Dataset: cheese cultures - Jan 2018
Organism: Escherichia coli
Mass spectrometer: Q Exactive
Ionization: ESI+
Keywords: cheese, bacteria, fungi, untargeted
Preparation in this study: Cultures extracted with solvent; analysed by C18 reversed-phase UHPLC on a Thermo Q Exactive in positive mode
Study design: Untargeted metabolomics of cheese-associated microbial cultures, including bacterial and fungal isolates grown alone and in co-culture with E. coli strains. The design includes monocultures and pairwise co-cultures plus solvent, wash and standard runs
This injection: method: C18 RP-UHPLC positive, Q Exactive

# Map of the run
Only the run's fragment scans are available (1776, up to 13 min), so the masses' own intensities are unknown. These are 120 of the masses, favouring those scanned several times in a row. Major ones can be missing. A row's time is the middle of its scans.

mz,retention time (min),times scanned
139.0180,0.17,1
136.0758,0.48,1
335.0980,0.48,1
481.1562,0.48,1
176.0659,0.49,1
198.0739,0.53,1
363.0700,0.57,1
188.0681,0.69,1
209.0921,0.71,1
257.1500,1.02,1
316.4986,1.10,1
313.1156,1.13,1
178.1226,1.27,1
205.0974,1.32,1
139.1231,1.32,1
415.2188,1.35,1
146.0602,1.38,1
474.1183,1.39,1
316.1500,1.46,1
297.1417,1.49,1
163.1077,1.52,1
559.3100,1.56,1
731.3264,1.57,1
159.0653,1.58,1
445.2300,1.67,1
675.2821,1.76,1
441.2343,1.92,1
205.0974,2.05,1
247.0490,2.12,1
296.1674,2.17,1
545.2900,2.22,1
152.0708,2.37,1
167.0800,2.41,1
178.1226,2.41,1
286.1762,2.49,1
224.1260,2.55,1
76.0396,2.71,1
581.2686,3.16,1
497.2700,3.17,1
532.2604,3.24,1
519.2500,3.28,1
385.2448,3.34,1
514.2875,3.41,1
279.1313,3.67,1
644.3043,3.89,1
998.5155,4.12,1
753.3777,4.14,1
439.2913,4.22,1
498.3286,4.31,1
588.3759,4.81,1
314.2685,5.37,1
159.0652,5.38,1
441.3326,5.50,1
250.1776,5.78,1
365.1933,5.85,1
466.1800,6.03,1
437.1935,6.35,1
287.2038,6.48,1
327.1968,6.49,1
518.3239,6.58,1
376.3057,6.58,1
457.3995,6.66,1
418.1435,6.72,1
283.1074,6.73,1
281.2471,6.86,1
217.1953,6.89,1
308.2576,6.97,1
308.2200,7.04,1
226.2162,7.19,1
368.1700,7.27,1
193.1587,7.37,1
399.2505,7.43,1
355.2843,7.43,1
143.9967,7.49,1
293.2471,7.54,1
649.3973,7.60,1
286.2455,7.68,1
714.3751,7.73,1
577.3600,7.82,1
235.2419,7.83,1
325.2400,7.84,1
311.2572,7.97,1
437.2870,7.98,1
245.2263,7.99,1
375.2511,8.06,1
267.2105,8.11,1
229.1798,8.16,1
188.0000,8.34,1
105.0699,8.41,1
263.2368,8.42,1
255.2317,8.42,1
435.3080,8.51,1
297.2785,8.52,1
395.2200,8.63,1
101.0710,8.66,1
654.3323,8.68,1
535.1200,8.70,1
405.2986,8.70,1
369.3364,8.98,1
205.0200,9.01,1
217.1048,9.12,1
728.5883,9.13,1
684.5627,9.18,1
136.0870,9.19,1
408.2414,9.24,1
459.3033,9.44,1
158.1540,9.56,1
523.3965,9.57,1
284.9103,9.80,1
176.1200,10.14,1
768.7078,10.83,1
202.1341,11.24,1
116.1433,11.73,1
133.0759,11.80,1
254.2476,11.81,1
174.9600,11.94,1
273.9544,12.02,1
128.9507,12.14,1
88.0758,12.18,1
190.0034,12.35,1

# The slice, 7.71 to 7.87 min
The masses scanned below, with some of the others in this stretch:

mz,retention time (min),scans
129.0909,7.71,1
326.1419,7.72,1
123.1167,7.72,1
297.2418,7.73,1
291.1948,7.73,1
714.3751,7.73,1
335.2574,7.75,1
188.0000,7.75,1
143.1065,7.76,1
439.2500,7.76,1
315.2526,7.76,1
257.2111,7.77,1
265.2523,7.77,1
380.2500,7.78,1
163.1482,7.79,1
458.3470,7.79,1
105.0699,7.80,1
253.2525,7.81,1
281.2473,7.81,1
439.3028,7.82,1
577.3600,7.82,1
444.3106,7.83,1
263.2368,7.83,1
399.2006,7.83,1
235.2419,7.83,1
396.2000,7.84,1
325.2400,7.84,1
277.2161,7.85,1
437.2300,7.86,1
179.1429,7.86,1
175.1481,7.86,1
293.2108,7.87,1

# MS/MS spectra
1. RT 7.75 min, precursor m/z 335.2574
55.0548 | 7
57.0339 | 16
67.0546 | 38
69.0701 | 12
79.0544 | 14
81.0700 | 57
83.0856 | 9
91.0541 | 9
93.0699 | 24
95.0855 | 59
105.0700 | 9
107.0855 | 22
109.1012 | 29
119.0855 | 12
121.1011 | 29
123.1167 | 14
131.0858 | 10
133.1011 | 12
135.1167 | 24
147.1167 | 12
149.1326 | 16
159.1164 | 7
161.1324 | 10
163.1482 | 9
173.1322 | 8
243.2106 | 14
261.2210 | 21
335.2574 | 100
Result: Ion formula C21H35O3+; adduct and structure open.

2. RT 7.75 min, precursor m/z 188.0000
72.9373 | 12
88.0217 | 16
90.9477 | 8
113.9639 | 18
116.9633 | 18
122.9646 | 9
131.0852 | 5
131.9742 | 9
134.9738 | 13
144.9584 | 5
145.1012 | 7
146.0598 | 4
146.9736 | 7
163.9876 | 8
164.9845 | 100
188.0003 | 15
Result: Reads as inorganic or metal-containing ion.

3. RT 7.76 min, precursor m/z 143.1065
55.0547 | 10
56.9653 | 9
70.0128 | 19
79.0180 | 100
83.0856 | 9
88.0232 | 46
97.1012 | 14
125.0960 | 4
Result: Likely formula C8H14O2 ([M+H]+, ion C8H15O2+). Some main peaks are unassigned, so the spectrum may be mixed.

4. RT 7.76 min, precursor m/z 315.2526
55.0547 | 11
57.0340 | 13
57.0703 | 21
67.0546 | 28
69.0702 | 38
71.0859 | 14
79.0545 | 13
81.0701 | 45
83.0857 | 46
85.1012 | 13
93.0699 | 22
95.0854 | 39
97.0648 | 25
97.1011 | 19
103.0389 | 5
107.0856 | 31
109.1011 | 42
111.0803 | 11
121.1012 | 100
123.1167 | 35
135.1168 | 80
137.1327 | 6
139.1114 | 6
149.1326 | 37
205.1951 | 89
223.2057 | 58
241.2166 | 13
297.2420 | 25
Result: Likely formula C18H34O4 ([M+H]+, ion C18H35O4+).

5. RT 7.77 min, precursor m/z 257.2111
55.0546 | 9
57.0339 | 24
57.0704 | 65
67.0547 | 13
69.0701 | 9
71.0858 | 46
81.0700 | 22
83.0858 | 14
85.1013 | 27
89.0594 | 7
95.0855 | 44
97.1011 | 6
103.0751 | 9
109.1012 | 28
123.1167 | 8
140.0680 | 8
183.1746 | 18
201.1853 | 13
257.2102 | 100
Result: C15H30O4, seen as [M+H-H2O]+: MG 12:0. Branching and the place of the chain on the backbone are not determined.

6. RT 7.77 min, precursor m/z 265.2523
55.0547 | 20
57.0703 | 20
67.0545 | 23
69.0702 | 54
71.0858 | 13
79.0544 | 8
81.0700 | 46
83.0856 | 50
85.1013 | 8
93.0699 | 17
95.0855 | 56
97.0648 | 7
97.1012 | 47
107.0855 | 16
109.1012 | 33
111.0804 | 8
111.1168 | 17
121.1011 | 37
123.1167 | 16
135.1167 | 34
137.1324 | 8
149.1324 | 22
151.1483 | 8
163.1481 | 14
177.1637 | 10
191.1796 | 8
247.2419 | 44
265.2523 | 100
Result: C18H34O2, seen as [M+H-H2O]+: FA 18:1.

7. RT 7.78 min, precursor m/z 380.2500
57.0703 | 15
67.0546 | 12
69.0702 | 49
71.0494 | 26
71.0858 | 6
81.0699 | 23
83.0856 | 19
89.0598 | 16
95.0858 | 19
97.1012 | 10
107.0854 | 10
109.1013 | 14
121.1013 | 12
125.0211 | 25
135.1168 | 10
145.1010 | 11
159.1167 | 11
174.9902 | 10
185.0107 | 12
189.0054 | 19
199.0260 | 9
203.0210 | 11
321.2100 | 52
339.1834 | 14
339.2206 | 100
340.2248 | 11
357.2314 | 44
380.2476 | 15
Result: Fragments with one fitting formula: 95.0858 C7H11+, 83.0856 C6H11+, 81.0699 C6H9+, 71.0494 C4H7O+, 69.0702 C5H9+.

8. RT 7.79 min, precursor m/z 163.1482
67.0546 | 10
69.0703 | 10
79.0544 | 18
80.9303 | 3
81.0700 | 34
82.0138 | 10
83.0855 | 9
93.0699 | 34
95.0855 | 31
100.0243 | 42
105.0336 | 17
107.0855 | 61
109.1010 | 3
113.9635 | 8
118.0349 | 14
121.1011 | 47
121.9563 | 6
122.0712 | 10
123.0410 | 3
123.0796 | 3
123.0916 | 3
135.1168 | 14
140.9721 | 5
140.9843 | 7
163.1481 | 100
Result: Ion formula C12H19+; adduct and structure open.

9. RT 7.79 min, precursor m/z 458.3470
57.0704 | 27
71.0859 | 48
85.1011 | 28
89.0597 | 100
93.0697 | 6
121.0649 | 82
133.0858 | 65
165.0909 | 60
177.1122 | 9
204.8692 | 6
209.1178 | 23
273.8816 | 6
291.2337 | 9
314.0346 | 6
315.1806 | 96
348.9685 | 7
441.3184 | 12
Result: Ion formula C25H48NO6+; adduct and structure open.

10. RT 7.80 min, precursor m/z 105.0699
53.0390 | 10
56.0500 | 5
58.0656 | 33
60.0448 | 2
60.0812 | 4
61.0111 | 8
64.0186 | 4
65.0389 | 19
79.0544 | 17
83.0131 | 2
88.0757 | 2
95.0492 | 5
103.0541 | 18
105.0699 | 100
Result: Ion formula C8H9+; adduct and structure open.

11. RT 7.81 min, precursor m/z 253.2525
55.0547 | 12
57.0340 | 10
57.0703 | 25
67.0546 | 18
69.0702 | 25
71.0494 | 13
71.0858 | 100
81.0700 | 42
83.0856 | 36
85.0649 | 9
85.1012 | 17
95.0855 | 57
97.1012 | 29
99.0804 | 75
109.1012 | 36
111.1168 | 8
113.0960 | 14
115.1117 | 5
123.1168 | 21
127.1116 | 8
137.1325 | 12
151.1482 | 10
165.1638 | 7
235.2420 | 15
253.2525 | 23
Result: Ion formula C17H33O+; adduct and structure open.

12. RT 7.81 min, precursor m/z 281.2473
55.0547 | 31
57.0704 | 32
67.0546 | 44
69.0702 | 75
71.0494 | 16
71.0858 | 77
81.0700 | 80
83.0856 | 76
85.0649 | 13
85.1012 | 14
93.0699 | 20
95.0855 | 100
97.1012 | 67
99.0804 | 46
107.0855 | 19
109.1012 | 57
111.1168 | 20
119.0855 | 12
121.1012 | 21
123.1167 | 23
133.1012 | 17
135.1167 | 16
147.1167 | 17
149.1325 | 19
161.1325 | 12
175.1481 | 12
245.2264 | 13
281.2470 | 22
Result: Ion formula C18H33O2+; adduct and structure open.

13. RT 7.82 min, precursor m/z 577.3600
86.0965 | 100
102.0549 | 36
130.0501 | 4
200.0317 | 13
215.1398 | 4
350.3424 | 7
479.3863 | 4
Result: Ranked ion formulas (unconfirmed): C28H54N2O8P+ 0.22; C30H49N4O7+ 0.09. Fragments with one fitting formula: 102.0549 C4H8NO2+, 86.0965 C5H12N+. Possible markers: 86.0965 (leucine or isoleucine immonium).

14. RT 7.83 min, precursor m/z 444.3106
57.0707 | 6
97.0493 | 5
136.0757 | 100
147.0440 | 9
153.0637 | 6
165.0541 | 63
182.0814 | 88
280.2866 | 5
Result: A weak lead: FA 18:2 amide of tyrosine, C27H41NO4, [M+H]+.

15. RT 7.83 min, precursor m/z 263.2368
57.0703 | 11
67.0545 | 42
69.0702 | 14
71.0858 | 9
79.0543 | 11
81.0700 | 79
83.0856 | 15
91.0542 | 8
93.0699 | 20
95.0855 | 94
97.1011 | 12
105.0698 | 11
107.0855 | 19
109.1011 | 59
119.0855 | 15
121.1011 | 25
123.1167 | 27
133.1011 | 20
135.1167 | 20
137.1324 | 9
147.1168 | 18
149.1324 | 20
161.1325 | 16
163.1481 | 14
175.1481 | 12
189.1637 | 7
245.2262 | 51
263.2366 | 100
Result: Ion formula C18H31O+; adduct and structure open.

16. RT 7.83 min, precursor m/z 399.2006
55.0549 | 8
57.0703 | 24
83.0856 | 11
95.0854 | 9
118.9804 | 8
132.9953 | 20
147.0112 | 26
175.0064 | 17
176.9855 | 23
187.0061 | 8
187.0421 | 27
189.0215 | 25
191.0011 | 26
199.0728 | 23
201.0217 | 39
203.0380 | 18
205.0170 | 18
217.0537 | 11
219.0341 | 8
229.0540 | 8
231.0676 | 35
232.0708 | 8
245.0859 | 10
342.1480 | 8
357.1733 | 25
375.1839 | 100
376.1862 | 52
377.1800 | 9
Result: Fragments with one fitting formula: 95.0854 C7H11+, 83.0856 C6H11+, 57.0703 C4H9+, 55.0549 C4H7+.

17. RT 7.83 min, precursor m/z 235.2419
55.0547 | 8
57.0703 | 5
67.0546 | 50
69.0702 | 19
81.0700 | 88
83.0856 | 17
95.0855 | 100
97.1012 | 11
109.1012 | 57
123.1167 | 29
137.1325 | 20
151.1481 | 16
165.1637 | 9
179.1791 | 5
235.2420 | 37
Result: Ion formula C17H31+; adduct and structure open.
Possible structures (probability): heptadeca-8,10-dien-7-ol, CCCCCCC=CC=CC(O)CCCCCC as [M+H-H2O]+ 0.14 | heptadeca-9,11-dien-8-ol, CCCCCC=CC=CC(O)CCCCCCC as [M+H-H2O]+ 0.14 | heptadeca-7,9-dien-6-ol, CCCCCCCC=CC=CC(O)CCCCC as [M+H-H2O]+ 0.13 | 3Z,6Z,9Z-Heptadecatriene, CCC=CCC=CCC=CCCCCCCC as [M+H]+ 0.08 | not listed 0.51

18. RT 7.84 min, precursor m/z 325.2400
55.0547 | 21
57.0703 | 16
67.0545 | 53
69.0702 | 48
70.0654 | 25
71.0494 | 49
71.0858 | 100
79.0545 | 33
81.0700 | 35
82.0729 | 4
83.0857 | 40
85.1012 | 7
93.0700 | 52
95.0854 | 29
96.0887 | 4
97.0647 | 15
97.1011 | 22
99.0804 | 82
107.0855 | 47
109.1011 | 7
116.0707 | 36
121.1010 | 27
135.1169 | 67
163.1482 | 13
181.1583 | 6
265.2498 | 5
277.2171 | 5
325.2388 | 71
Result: Fragments with one fitting formula: 135.1169 C10H15+, 99.0804 C6H11O+, 93.0700 C7H9+, 71.0858 C5H11+, 67.0545 C5H7+.

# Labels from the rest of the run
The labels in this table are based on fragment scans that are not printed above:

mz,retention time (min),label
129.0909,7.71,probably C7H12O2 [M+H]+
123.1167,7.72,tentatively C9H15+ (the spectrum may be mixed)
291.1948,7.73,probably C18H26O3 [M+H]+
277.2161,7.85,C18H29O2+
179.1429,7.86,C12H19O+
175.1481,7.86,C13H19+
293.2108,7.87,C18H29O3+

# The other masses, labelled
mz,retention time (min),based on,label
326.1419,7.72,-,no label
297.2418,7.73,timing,probably [M+H-H2O]+ of the molecule that gives 315.2526 (C18H34O4)
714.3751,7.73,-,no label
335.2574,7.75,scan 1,C21H35O3+
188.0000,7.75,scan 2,probably an inorganic or metal-containing ion
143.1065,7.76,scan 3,probably C8H14O2 [M+H]+ (the spectrum may be mixed)
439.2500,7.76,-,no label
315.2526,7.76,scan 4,probably C18H34O4 [M+H]+
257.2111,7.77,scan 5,"putatively MG 12:0, C15H30O4 [M+H-H2O]+"
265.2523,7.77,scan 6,"putatively FA 18:1, C18H34O2 [M+H-H2O]+"
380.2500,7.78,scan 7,no label
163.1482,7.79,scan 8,C12H19+
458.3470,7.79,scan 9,"C25H48NO6+, in a PEG-type series, so probably a contaminant"
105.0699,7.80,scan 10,probably C8H9+
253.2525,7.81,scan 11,C17H33O+
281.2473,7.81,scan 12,C18H33O2+
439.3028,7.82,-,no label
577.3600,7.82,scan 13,no label
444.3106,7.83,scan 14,"tentatively FA 18:2 amide of tyrosine, C27H41NO4 [M+H]+"
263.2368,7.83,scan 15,C18H31O+
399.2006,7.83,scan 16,no label
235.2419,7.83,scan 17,C17H31+
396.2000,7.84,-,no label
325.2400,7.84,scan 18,no label
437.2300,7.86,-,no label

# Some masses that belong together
- At 7.76 min, 2 masses probably come from one molecule, C18H34O4: 315.2526 [M+H]+ and 297.2418 [M+H-H2O]+.